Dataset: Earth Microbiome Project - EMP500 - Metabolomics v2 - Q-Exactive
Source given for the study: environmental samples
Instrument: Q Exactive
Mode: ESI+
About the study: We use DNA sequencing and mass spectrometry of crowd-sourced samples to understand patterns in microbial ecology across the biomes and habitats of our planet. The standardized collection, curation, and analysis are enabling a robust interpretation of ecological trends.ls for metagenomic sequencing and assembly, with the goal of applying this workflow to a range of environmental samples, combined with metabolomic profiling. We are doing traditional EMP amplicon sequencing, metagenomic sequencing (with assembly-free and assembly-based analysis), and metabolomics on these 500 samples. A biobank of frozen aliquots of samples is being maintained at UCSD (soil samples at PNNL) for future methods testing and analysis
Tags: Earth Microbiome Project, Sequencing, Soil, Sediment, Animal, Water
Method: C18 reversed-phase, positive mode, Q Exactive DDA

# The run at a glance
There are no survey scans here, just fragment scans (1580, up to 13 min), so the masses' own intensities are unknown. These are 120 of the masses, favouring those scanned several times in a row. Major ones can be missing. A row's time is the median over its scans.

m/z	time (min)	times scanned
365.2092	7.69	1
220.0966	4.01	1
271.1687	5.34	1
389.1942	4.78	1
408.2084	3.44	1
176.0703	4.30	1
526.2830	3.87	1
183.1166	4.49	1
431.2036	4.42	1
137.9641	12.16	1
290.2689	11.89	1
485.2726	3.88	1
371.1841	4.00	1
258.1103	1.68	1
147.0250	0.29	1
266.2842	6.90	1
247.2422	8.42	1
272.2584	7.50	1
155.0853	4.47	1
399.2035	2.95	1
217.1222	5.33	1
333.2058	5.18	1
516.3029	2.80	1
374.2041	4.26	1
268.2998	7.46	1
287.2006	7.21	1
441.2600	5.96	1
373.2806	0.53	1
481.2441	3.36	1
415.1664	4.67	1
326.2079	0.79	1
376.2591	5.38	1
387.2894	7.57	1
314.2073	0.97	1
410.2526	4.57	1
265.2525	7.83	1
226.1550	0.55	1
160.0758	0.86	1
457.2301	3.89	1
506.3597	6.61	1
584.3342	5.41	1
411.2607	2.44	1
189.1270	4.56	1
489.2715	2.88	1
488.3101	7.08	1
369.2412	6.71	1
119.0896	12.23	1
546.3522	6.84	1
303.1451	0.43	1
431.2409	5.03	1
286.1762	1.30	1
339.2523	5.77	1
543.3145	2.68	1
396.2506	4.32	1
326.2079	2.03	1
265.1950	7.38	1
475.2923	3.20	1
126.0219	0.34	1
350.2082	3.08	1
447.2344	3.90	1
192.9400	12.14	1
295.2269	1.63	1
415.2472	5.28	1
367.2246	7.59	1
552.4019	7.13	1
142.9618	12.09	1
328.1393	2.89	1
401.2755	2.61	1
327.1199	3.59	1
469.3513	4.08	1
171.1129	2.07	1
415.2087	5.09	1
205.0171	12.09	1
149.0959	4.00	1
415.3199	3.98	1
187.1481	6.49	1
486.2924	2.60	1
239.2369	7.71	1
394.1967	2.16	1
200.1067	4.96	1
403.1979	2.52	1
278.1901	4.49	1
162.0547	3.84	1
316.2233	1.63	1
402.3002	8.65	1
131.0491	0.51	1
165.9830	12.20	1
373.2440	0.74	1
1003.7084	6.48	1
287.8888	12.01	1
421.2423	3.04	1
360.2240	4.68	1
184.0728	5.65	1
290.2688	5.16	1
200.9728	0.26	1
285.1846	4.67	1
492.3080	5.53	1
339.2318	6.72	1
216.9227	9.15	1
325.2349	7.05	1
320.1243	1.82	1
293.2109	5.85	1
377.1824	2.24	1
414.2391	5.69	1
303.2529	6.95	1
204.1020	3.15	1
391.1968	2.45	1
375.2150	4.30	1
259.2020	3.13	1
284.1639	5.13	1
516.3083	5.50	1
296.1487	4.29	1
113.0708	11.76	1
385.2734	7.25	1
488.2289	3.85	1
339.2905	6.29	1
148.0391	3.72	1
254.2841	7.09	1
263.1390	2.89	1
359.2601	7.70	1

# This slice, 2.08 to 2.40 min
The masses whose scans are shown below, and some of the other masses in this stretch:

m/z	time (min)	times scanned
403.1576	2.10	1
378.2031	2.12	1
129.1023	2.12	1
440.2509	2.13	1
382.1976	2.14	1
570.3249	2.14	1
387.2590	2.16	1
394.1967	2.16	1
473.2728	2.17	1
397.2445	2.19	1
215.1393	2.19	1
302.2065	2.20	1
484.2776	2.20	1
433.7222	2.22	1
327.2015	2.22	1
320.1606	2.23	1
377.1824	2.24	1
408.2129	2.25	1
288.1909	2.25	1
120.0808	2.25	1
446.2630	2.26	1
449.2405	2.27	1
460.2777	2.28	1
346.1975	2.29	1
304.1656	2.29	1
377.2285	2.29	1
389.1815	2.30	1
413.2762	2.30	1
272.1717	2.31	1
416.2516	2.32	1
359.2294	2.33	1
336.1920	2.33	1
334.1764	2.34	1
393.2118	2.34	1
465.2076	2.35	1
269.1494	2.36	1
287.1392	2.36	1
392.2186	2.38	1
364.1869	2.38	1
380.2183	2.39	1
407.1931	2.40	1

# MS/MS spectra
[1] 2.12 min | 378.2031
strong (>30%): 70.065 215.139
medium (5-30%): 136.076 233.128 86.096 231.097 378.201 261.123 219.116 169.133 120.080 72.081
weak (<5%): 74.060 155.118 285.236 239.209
Tentatively Tyr-Pro-Val, CC(C)C(NC(=O)C1CCCN1C(=O)C(N)Cc1ccc(O)cc1)C(=O)O or a related isomer (C19H27N3O5, [M+H]+). Estimated probability 0.69. Class: Carboxylic acids and derivatives.
Annotated peaks:
- 70.065 = C4H8N+
- 72.081 = C4H10N+
- 74.060 = C3H8NO+
- 86.096 = C5H12N+
- 120.080 = C8H10N+
- 136.076 = C8H10NO+
- 169.133 = C9H17N2O+
- 215.139 = C10H19N2O3+
- 219.116 = C17H15+
- 231.097 = C9H15N2O5+
- 233.128 = C13H17N2O2+
- 261.123 = C14H17N2O3+
- 378.201 = C19H28N3O5+ (precursor)

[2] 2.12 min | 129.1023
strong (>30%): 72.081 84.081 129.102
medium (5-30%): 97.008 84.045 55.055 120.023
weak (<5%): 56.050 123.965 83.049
The ion is C6H13N2O+. Estimated probability 0.99.
Annotated peaks:
- 55.055 = C4H7+ (loss of C2H6N2O)
- 72.081 = C4H10N+ (loss of C2H3NO)
- 84.045 = C4H6NO+ (loss of C2H7N)
- 84.081 = C5H10N+ (loss of CH3NO)
- 129.102 = C6H13N2O+ (precursor)

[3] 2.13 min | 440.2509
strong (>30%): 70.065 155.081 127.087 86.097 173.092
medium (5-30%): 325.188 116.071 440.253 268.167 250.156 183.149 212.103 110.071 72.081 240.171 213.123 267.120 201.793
Tentatively CC(C)CC(NC(=O)C1CCCN1C(=O)CN)C(=O)NCC(=O)N1CCCC1C(=O)O or a related isomer (C20H33N5O6, [M+H]+). Estimated probability 0.53. Class: Polypeptides.
Annotated peaks:
- 70.065 = C4H8N+
- 72.081 = C4H10N+
- 86.097 = C5H12N+
- 110.071 = C5H8N3+
- 116.071 = C5H10NO2+
- 127.087 = C6H11N2O+
- 155.081 = C7H11N2O2+
- 173.092 = C7H13N2O3+
- 183.149 = C10H19N2O+
- 212.103 = C9H14N3O3+
- 213.123 = C10H17N2O3+
- 240.171 = C12H22N3O2+
- 250.156 = C13H20N3O2+
- 268.167 = C15H24O4+•
- 440.253 = C20H34N5O6+ (precursor)

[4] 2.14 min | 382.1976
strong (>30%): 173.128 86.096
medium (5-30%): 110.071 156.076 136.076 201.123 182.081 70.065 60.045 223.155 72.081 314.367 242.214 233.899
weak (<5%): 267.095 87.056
Likely formula C18H27N3O6 ([M+H]+, ion C18H28N3O6+). Estimated probability 0.97. Class: Polypeptides.
Annotated peaks:
- 60.045 = C2H6NO+
- 70.065 = C4H8N+
- 72.081 = C4H10N+
- 86.096 = C5H12N+
- 87.056 = C3H7N2O+
- 110.071 = C5H8N3+
- 136.076 = C8H10NO+
- 156.076 = C6H10N3O2+
- 173.128 = C8H17N2O2+
- 182.081 = C9H12NO3+
- 201.123 = C9H17N2O3+
- 223.155 = C10H23O5+

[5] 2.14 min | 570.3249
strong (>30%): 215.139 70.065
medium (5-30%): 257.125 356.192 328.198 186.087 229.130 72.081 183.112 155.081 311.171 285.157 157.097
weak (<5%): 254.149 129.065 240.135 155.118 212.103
Likely formula C25H43N7O8 ([M+H]+, ion C25H44N7O8+). Estimated probability 0.94. Class: Polypeptides.
Ranked candidates for C25H43N7O8 [M+H]+:
- CC(N)C(=O)NCC(=O)NCC(=O)NC(C)C(=O)NC(C(=O)N1CCCC1C(=O)NC(C(=O)O)C(C)C)C(C)C (in silico), p=0.07
- CC(NC(=O)CN)C(=O)NCC(=O)NC(C)C(=O)NC(C(=O)N1CCCC1C(=O)NC(C(=O)O)C(C)C)C(C)C (in silico), p=0.03
- something else, p=0.90
Annotated peaks:
- 70.065 = C4H8N+
- 72.081 = C4H10N+
- 129.065 = C5H9N2O2+
- 155.081 = C7H11N2O2+
- 157.097 = C7H13N2O2+
- 183.112 = C9H15N2O2+
- 186.087 = C7H12N3O3+
- 215.139 = C10H19N2O3+
- 229.130 = C9H17N4O3+
- 254.149 = C12H20N3O3+
- 257.125 = C10H17N4O4+
- 328.198 = C14H26N5O4+
- 356.192 = C15H26N5O5+

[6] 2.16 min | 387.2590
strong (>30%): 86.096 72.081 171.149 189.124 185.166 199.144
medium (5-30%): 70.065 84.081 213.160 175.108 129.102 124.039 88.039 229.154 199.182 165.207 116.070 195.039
Likely formula C18H34N4O5 ([M+H]+, ion C18H35N4O5+). Estimated probability 0.97. Class: Polypeptides.
Annotated peaks:
- 70.065 = C4H8N+
- 72.081 = C4H10N+
- 84.081 = C5H10N+
- 86.096 = C5H12N+
- 88.039 = C3H6NO2+
- 116.070 = C5H10NO2+
- 124.039 = C6H6NO2+
- 129.102 = C6H13N2O+
- 171.149 = C9H19N2O+
- 175.108 = C7H15N2O3+
- 185.166 = C10H21N2O+
- 189.124 = C8H17N2O3+
- 195.039 = C8H7N2O4+
- 199.144 = C10H19N2O2+
- 213.160 = C11H21N2O2+
- 229.154 = C11H21N2O3+

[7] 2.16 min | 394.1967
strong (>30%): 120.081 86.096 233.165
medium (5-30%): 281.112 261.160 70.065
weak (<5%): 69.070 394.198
Tentatively Ile-Phe-Asp, CCC(C)C(N)C(=O)NC(Cc1ccccc1)C(=O)NC(CC(=O)O)C(=O)O or a related isomer (C19H27N3O6, [M+H]+). Estimated probability 0.52. Class: Carboxylic acids and derivatives.
Annotated peaks:
- 70.065 = C4H8N+
- 86.096 = C5H12N+
- 120.081 = C8H10N+
- 233.165 = C14H21N2O+
- 261.160 = C15H21N2O2+
- 281.112 = C13H17N2O5+
- 394.198 = C19H28N3O6+ (precursor)

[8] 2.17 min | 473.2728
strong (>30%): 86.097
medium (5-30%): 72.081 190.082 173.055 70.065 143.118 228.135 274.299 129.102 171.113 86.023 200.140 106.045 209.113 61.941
Best ion formula, uncertain: C20H37N6O7+. Estimated probability 0.66.
Annotated peaks:
- 70.065 = C4H8N+
- 72.081 = C4H10N+
- 86.097 = C5H12N+
- 129.102 = C6H13N2O+
- 143.118 = C7H15N2O+
- 171.113 = C8H15N2O2+
- 173.055 = C6H9N2O4+
- 190.082 = C6H12N3O4+
- 200.140 = C9H18N3O2+
- 209.113 = C7H17N2O5+
- 228.135 = C10H18N3O3+

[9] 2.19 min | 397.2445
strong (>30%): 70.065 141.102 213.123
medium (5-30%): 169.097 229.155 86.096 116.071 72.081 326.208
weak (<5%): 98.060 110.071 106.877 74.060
Likely formula C19H32N4O5 ([M+H]+, ion C19H33N4O5+). Estimated probability 0.98. Class: Polypeptides.
Annotated peaks:
- 70.065 = C4H8N+
- 72.081 = C4H10N+
- 86.096 = C5H12N+
- 98.060 = C5H8NO+
- 110.071 = C5H8N3+
- 116.071 = C5H10NO2+
- 141.102 = C7H13N2O+
- 169.097 = C8H13N2O2+
- 213.123 = C10H17N2O3+
- 229.155 = C11H21N2O3+

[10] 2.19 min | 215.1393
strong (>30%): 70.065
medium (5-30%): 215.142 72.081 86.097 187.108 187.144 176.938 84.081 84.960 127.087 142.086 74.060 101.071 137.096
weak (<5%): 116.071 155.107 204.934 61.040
The ion is C10H19N2O3+. Estimated probability 1.00. Class: Carboxylic acids and derivatives.
Annotated peaks:
- 70.065 = C4H8N+
- 72.081 = C4H10N+
- 74.060 = C3H8NO+
- 84.081 = C5H10N+
- 86.097 = C5H12N+
- 101.071 = C4H9N2O+
- 127.087 = C6H11N2O+ (loss of C4H8O2)
- 137.096 = C9H13O+ (loss of CH6N2O2)
- 142.086 = C7H12NO2+ (loss of C3H7NO)
- 187.108 = C8H15N2O3+ (loss of C2H4)
- 187.144 = C9H19N2O2+ (loss of CO)

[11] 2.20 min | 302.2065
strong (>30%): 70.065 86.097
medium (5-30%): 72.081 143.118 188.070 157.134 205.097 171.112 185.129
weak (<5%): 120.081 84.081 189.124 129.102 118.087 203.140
Likely formula C14H27N3O4 ([M+H]+, ion C14H28N3O4+). Estimated probability 0.96.
Annotated peaks:
- 70.065 = C4H8N+
- 72.081 = C4H10N+
- 84.081 = C5H10N+
- 86.097 = C5H12N+
- 120.081 = C8H10N+
- 143.118 = C7H15N2O+
- 157.134 = C8H17N2O+
- 171.112 = C8H15N2O2+
- 185.129 = C9H17N2O2+

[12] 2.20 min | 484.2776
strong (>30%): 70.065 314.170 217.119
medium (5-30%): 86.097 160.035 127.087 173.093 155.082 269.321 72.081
Likely formula C22H37N5O7 ([M+H]+, ion C22H38N5O7+). Estimated probability 0.97. Class: Polypeptides.
Annotated peaks:
- 70.065 = C4H8N+
- 72.081 = C4H10N+
- 86.097 = C5H12N+
- 127.087 = C6H11N2O+
- 155.082 = C7H11N2O2+
- 160.035 = C4H6N3O4+
- 173.093 = C7H13N2O3+
- 217.119 = C9H17N2O4+

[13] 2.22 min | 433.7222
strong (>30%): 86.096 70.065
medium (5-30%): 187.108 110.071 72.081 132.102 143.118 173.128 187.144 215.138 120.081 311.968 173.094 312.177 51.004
Fragments with one fitting formula: 173.128 C8H17N2O2+, 143.118 C7H15N2O+, 132.102 C6H14NO2+, 120.081 C8H10N+, 110.071 C5H8N3+, 86.096 C5H12N+, 72.081 C4H10N+, 70.065 C4H8N+. Possible markers: 110.071 (histidine immonium), 86.096 (leucine or isoleucine immonium), 70.065 (proline immonium). Formula: undetermined. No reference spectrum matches.

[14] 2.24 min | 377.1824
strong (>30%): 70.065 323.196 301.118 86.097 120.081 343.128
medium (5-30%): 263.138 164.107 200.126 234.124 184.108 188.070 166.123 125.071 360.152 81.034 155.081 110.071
Likely formula C18H24N4O5 ([M+H]+, ion C18H25N4O5+). Estimated probability 0.83. Class: Polypeptides. This scan alone may not settle the call.
Ranked candidates for C18H24N4O5 [M+H]+:
- NCC(=O)N1CCCC1C(=O)NC(Cc1ccccc1)C(=O)NCC(=O)O (in silico), p=0.16
- something else, p=0.84
Annotated peaks:
- 70.065 = C4H8N+
- 81.034 = C5H5O+
- 86.097 = C5H12N+
- 110.071 = C5H8N3+
- 120.081 = C8H10N+
- 125.071 = C6H9N2O+
- 155.081 = C7H11N2O2+
- 164.107 = C10H14NO+
- 166.123 = C10H16NO+
- 184.108 = C8H14N3O2+
- 188.070 = C11H10NO2+
- 234.124 = C12H16N3O2+
- 263.138 = C14H19N2O3+
- 301.118 = C16H17N2O4+ (loss of C2H8N2O)

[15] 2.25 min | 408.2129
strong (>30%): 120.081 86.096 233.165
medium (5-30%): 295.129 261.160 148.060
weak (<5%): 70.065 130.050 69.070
Likely formula C20H29N3O6 ([M+H]+, ion C20H30N3O6+). Estimated probability 1.00. Class: Polypeptides.
Ranked candidates for C20H29N3O6 [M+H]+:
- Leu-Phe-Glu, CC(C)CC(N)C(=O)NC(Cc1ccccc1)C(=O)NC(CCC(=O)O)C(=O)O, p=0.28
- Ile-Phe-Glu, CCC(C)C(N)C(=O)NC(Cc1ccccc1)C(=O)NC(CCC(=O)O)C(=O)O, p=0.17
- something else, p=0.55
Annotated peaks:
- 86.096 = C5H12N+
- 120.081 = C8H10N+
- 148.060 = C5H10NO4+
- 233.165 = C14H21N2O+
- 261.160 = C15H21N2O2+
- 295.129 = C14H19N2O5+

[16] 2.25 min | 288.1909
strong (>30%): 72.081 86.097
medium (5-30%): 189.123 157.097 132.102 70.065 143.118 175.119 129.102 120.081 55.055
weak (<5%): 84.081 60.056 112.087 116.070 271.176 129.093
Likely formula C13H25N3O4 ([M+H]+, ion C13H26N3O4+). Estimated probability 0.99. Class: Polypeptides.
Ranked candidates for C13H25N3O4 [M+H]+:
- Val-Gly-Ile, CCC(C)C(NC(=O)CNC(=O)C(N)C(C)C)C(=O)O, p=0.33
- Val-Gly-Leu, CC(C)CC(NC(=O)CNC(=O)C(N)C(C)C)C(=O)O, p=0.09
- something else, p=0.58
Annotated peaks:
- 55.055 = C4H7+
- 70.065 = C4H8N+
- 72.081 = C4H10N+
- 86.097 = C5H12N+
- 120.081 = C8H10N+
- 129.102 = C6H13N2O+
- 132.102 = C6H14NO2+
- 143.118 = C7H15N2O+
- 157.097 = C7H13N2O2+
- 189.123 = C8H17N2O3+ (loss of C5H9NO)

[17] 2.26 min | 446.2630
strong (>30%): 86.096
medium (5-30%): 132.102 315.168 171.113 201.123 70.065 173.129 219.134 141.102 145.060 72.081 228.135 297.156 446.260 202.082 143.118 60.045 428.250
Likely formula C19H35N5O7 ([M+H]+, ion C19H36N5O7+). Estimated probability 0.97. Class: Polypeptides.
Annotated peaks:
- 60.045 = C2H6NO+
- 70.065 = C4H8N+
- 72.081 = C4H10N+
- 86.096 = C5H12N+
- 132.102 = C6H14NO2+
- 141.102 = C7H13N2O+
- 143.118 = C7H15N2O+
- 171.113 = C8H15N2O2+
- 173.129 = C8H17N2O2+
- 201.123 = C9H17N2O3+
- 202.082 = C7H12N3O4+
- 219.134 = C9H19N2O4+
- 228.135 = C10H18N3O3+
- 297.156 = C13H21N4O4+
- 315.168 = C15H25NO6+•
- 428.250 = C19H34N5O6+ (loss of H2O)
- 446.260 = C19H36N5O7+ (precursor)

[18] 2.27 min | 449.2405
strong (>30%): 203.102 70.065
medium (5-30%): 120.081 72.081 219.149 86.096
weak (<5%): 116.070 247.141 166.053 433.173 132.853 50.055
Likely formula C22H32N4O6 ([M+H]+, ion C22H33N4O6+). Estimated probability 0.99. Class: Polypeptides.
Ranked candidates for C22H32N4O6 [M+H]+:
- CC(C)C(N)C(=O)NC(Cc1ccccc1)C(=O)N1CCCC1C(=O)NC(CO)C(=O)O (in silico), p=0.21
- something else, p=0.79
Annotated peaks:
- 70.065 = C4H8N+
- 72.081 = C4H10N+
- 86.096 = C5H12N+
- 120.081 = C8H10N+
- 203.102 = C8H15N2O4+
- 219.149 = C13H19N2O+

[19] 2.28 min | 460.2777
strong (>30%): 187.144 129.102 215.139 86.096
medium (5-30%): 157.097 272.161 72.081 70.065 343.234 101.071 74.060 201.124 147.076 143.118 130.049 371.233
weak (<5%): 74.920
Likely formula C20H37N5O7 ([M+H]+, ion C20H38N5O7+). Estimated probability 0.89.
Annotated peaks:
- 70.065 = C4H8N+
- 72.081 = C4H10N+
- 74.060 = C3H8NO+
- 86.096 = C5H12N+
- 101.071 = C4H9N2O+
- 129.102 = C6H13N2O+
- 130.049 = C5H8NO3+
- 143.118 = C7H15N2O+
- 147.076 = C5H11N2O3+
- 157.097 = C7H13N2O2+
- 187.144 = C9H19N2O2+
- 201.124 = C9H17N2O3+
- 215.139 = C10H19N2O3+
- 272.161 = C12H22N3O4+
- 343.234 = C16H31N4O4+

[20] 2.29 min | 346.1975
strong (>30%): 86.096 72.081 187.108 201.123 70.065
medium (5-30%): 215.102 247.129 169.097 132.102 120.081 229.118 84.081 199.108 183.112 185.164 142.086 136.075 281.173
Likely formula C15H27N3O6 ([M+H]+, ion C15H28N3O6+). Estimated probability 0.98. Class: Polypeptides.
Ranked candidates for C15H27N3O6 [M+H]+:
- Val-Asp-Ile, CCC(C)C(NC(=O)C(CC(=O)O)NC(=O)C(N)C(C)C)C(=O)O, p=0.09
- Val-Asp-Leu, CC(C)CC(NC(=O)C(CC(=O)O)NC(=O)C(N)C(C)C)C(=O)O, p=0.07
- something else, p=0.84
Annotated peaks:
- 70.065 = C4H8N+
- 72.081 = C4H10N+
- 84.081 = C5H10N+
- 86.096 = C5H12N+
- 120.081 = C8H10N+
- 132.102 = C6H14NO2+
- 136.075 = C8H10NO+
- 142.086 = C7H12NO2+
- 169.097 = C8H13N2O2+
- 183.112 = C9H15N2O2+
- 185.164 = C10H21N2O+
- 187.108 = C8H15N2O3+
- 199.108 = C9H15N2O3+
- 201.123 = C9H17N2O3+
- 215.102 = C9H15N2O4+
- 229.118 = C10H17N2O4+
- 247.129 = C10H19N2O5+ (loss of C5H9NO)

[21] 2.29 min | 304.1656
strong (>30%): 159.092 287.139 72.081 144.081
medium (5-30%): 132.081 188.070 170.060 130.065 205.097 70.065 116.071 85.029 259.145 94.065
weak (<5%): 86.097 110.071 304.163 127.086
Likely tryptophylvaline, CC(C)C(NC(=O)C(N)Cc1c[nH]c2ccccc12)C(=O)O or a close isomer (C16H21N3O3, [M+H]+). Estimated probability 0.74. Class: Carboxylic acids and derivatives.
Annotated peaks:
- 70.065 = C4H8N+
- 72.081 = C4H10N+
- 85.029 = C4H5O2+
- 86.097 = C5H12N+
- 94.065 = C6H8N+
- 110.071 = C5H8N3+
- 116.071 = C5H10NO2+
- 130.065 = C9H8N+
- 132.081 = C9H10N+
- 144.081 = C10H10N+
- 159.092 = C10H11N2+
- 170.060 = C11H8NO+
- 188.070 = C11H10NO2+
- 205.097 = C11H13N2O2+ (loss of C5H9NO)
- 259.145 = C15H19N2O2+ (loss of CH3NO)
- 287.139 = C16H19N2O3+ (loss of NH3)
- 304.163 = C16H22N3O3+ (precursor)

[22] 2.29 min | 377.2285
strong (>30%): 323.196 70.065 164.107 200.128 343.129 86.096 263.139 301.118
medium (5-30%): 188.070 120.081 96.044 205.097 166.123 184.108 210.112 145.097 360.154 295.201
Likely formula C17H32N2O7 ([M+H]+, ion C17H33N2O7+). This scan alone may not settle the call. Estimated probability 0.81.
Annotated peaks:
- 70.065 = C4H8N+
- 86.096 = C5H12N+
- 96.044 = C5H6NO+
- 120.081 = C8H10N+
- 145.097 = C6H13N2O2+
- 164.107 = C10H14NO+
- 166.123 = C10H16NO+
- 188.070 = C11H10NO2+
- 200.128 = C10H18NO3+
- 205.097 = C11H13N2O2+
- 263.139 = C14H19N2O3+
- 295.201 = C16H27N2O3+
- 323.196 = C17H27N2O4+ (loss of 3 H2O)

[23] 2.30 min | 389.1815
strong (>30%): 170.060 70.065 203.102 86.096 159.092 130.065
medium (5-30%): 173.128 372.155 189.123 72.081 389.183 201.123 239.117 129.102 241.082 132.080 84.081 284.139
Likely NC(Cc1c[nH]c2ccccc12)C(=O)N1CCCC1C(=O)NC(CO)C(=O)O or a close isomer (C19H24N4O5, [M+H]+). Estimated probability 0.82.
Annotated peaks:
- 70.065 = C4H8N+
- 72.081 = C4H10N+
- 84.081 = C5H10N+
- 86.096 = C5H12N+
- 129.102 = C6H13N2O+
- 130.065 = C9H8N+
- 132.080 = C9H10N+
- 159.092 = C10H11N2+
- 170.060 = C11H8NO+
- 173.128 = C8H17N2O2+
- 189.123 = C8H17N2O3+
- 201.123 = C9H17N2O3+
- 203.102 = C8H15N2O4+
- 239.117 = C15H15N2O+
- 241.082 = C10H13N2O5+
- 284.139 = C16H18N3O2+
- 372.155 = C19H22N3O5+ (loss of NH3)
- 389.183 = C19H25N4O5+ (precursor)

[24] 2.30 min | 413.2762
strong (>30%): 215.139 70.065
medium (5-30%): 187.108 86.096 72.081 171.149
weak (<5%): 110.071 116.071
Likely formula C20H36N4O5 ([M+H]+, ion C20H37N4O5+). Estimated probability 0.99. Class: Polypeptides.
Ranked candidates for C20H36N4O5 [M+H]+:
- CC(C)C(N)C(=O)NC(C(=O)N1CCCC1C(=O)NC(C(=O)O)C(C)C)C(C)C (in silico), p=0.06
- CCC(C)C(NC(=O)C(N)CC(C)C)C(=O)N1CCCC1C(=O)NC(C)C(=O)O, p=0.04
- something else, p=0.90
Annotated peaks:
- 70.065 = C4H8N+
- 72.081 = C4H10N+
- 86.096 = C5H12N+
- 171.149 = C9H19N2O+
- 187.108 = C8H15N2O3+
- 215.139 = C10H19N2O3+

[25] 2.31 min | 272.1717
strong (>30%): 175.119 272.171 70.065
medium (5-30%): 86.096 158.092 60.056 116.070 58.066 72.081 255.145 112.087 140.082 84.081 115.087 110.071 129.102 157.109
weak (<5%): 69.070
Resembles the [M+H]+ spectrum of 2-(2-amino-5-carbamimidamidopentanamido)-3-methylpentanoic acid (CCC(C)C(NC(=O)C(N)CCCN=C(N)N)C(=O)O, m/z 288.2030); the precursor differs by -CH4. Likely C11H21N5O3, observed as [M+H]+. The link is tentative.
Annotated peaks:
- 70.065 = C4H8N+
- 72.081 = C4H10N+
- 84.081 = C5H10N+
- 86.096 = C5H12N+
- 112.087 = C5H10N3+
- 115.087 = C5H11N2O+
- 116.070 = C5H10NO2+
- 129.102 = C6H13N2O+
- 140.082 = C6H10N3O+
- 157.109 = C6H13N4O+
- 158.092 = C6H12N3O2+
- 175.119 = C6H15N4O2+ (loss of C5H7NO)
- 255.145 = C11H19N4O3+ (loss of NH3)
- 272.171 = C11H22N5O3+ (precursor)

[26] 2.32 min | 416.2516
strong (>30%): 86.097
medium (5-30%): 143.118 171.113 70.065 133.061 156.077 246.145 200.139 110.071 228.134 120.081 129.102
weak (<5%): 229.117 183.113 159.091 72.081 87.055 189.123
Likely formula C18H33N5O6 ([M+H]+, ion C18H34N5O6+). Estimated probability 0.94.
Annotated peaks:
- 70.065 = C4H8N+
- 86.097 = C5H12N+
- 110.071 = C5H8N3+
- 120.081 = C8H10N+
- 129.102 = C6H13N2O+
- 133.061 = C4H9N2O3+
- 143.118 = C7H15N2O+
- 156.077 = C6H10N3O2+
- 171.113 = C8H15N2O2+
- 200.139 = C9H18N3O2+
- 228.134 = C10H18N3O3+
- 246.145 = C10H20N3O4+

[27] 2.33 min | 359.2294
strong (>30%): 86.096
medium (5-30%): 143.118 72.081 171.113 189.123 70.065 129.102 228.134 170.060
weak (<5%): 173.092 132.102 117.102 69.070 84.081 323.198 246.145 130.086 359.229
Likely formula C16H30N4O5 ([M+H]+, ion C16H31N4O5+). Estimated probability 0.97. Class: Polypeptides.
Annotated peaks:
- 70.065 = C4H8N+
- 72.081 = C4H10N+
- 86.096 = C5H12N+
- 129.102 = C6H13N2O+
- 132.102 = C6H14NO2+
- 143.118 = C7H15N2O+
- 170.060 = C11H8NO+
- 171.113 = C8H15N2O2+
- 173.092 = C7H13N2O3+
- 189.123 = C8H17N2O3+
- 228.134 = C10H18N3O3+
- 359.229 = C16H31N4O5+ (precursor)

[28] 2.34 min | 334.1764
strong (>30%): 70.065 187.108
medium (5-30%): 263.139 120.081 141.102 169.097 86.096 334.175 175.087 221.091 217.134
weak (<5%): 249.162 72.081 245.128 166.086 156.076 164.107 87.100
Tentatively Ala-Phe-Pro, CC(N)C(=O)NC(Cc1ccccc1)C(=O)N1CCCC1C(=O)O or a related isomer (C17H23N3O4, [M+H]+). Estimated probability 0.52.
Ranked candidates for C17H23N3O4 [M+H]+:
- Ala-Phe-Pro, CC(N)C(=O)NC(Cc1ccccc1)C(=O)N1CCCC1C(=O)O, p=0.26
- Ala-Pro-Phe, CC(N)C(=O)N1CCCC1C(=O)NC(Cc1ccccc1)C(=O)O, p=0.22
- something else, p=0.52
Annotated peaks:
- 70.065 = C4H8N+
- 72.081 = C4H10N+
- 86.096 = C5H12N+
- 120.081 = C8H10N+
- 141.102 = C7H13N2O+
- 169.097 = C8H13N2O2+
- 175.087 = C10H11N2O+
- 187.108 = C8H15N2O3+
- 217.134 = C13H17N2O+
- 221.091 = C11H13N2O3+
- 263.139 = C14H19N2O3+ (loss of C3H5NO)
- 334.175 = C17H24N3O4+ (precursor)

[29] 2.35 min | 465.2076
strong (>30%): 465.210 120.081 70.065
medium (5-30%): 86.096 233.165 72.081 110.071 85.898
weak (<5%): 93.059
Formula candidates: C19H33N2O11+, score 0.79. If right, neutral C19H32N2O11, [M+H]+. Under C19H33N2O11+: assigned ions: 233.165 C14H21N2O+, 120.081 C8H10N+, 86.096 C5H12N+, 72.081 C4H10N+, 70.065 C4H8N+. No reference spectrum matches.

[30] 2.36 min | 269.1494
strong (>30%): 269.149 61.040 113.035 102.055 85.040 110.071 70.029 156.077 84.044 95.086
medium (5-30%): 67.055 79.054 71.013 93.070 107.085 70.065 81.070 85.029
Best ion formula, uncertain: C13H21N2O4+. This spectrum alone may not be enough to confirm it. Estimated probability 0.66.
Ranked candidates for C13H20N2O4 [M+H]+:
- CC(=O)NCCCNCC(O)c1ccc(O)c(O)c1, p=0.11
- something else, p=0.89
Annotated peaks:
- 67.055 = C5H7+
- 70.029 = C3H4NO+
- 70.065 = C4H8N+
- 71.013 = C3H3O2+
- 79.054 = C6H7+
- 81.070 = C6H9+
- 84.044 = C4H6NO+
- 85.029 = C4H5O2+
- 85.040 = C3H5N2O+
- 93.070 = C7H9+
- 95.086 = C7H11+
- 102.055 = C4H8NO2+
- 107.085 = C8H11+
- 113.035 = C4H5N2O2+
- 269.149 = C13H21N2O4+ (precursor)

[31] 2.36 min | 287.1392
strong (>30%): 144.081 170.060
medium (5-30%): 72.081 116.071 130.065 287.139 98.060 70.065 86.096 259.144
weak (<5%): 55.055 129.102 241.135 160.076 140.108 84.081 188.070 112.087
Appears at about the same time as scan 21, and the two masses fit one molecule, C16H21N3O3, as [M+H]+ there and [M+H-NH3]+ here. The ion is then C16H19N2O3+.
Annotated peaks:
- 55.055 = C4H7+
- 70.065 = C4H8N+
- 72.081 = C4H10N+
- 86.096 = C5H12N+
- 98.060 = C5H8NO+
- 116.071 = C5H10NO2+
- 129.102 = C6H13N2O+
- 130.065 = C9H8N+
- 144.081 = C10H10N+
- 170.060 = C11H8NO+
- 259.144 = C15H19N2O2+ (loss of CO)
- 287.139 = C16H19N2O3+ (precursor)

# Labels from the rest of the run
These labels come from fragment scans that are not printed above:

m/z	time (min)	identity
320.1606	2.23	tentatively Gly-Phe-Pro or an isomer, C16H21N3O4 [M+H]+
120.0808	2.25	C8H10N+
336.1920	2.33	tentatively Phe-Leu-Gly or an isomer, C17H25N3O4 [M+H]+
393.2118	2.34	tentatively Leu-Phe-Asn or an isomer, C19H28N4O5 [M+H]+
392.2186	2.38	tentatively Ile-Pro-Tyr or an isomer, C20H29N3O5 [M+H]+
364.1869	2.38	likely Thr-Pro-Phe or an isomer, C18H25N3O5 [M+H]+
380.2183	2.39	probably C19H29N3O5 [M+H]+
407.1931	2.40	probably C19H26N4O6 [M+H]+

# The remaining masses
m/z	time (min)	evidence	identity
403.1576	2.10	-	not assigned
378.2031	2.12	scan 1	tentatively Tyr-Pro-Val or an isomer, C19H27N3O5 [M+H]+
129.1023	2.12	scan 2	C6H13N2O+
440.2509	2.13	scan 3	tentatively CC(C)CC(NC(=O)C1CCCN1C(=O)CN)C(=O)NCC(=O)N1CCCC1C(=O)O or an isomer, C20H33N5O6 [M+H]+
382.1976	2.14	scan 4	probably C18H27N3O6 [M+H]+
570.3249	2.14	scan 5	probably C25H43N7O8 [M+H]+
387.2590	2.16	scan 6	probably C18H34N4O5 [M+H]+
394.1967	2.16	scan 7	tentatively Ile-Phe-Asp or an isomer, C19H27N3O6 [M+H]+
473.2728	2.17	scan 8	tentatively C20H37N6O7+
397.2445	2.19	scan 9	probably C19H32N4O5 [M+H]+
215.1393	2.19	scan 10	C10H19N2O3+
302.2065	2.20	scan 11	probably C14H27N3O4 [M+H]+
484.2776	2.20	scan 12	probably C22H37N5O7 [M+H]+
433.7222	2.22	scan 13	not assigned
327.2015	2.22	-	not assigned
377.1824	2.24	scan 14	probably C18H24N4O5 [M+H]+
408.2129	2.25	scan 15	probably C20H29N3O6 [M+H]+
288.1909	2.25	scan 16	probably C13H25N3O4 [M+H]+
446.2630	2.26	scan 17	probably C19H35N5O7 [M+H]+
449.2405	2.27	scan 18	probably C22H32N4O6 [M+H]+
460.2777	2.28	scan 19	probably C20H37N5O7 [M+H]+
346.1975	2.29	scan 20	probably C15H27N3O6 [M+H]+
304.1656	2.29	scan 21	likely tryptophylvaline or an isomer, C16H21N3O3 [M+H]+
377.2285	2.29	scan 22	probably C17H32N2O7 [M+H]+
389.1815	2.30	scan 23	likely NC(Cc1c[nH]c2ccccc12)C(=O)N1CCCC1C(=O)NC(CO)C(=O)O or an isomer, C19H24N4O5 [M+H]+
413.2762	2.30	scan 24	probably C20H36N4O5 [M+H]+
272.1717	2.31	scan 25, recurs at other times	probably C11H21N5O3 [M+H]+ (perhaps background, or a peak's tail)
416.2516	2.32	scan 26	probably C18H33N5O6 [M+H]+
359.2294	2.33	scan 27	probably C16H30N4O5 [M+H]+
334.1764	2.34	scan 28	tentatively Ala-Phe-Pro or an isomer, C17H23N3O4 [M+H]+
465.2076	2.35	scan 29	not assigned
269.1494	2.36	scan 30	tentatively C13H21N2O4+
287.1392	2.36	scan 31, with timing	probably [M+H-NH3]+ of the molecule that gives 304.1656 (likely tryptophylvaline or an isomer)

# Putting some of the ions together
- At 2.29 min, 2 masses probably come from one molecule, likely tryptophylvaline or an isomer (C16H21N3O3): 304.1656 [M+H]+ and 287.1392 [M+H-NH3]+.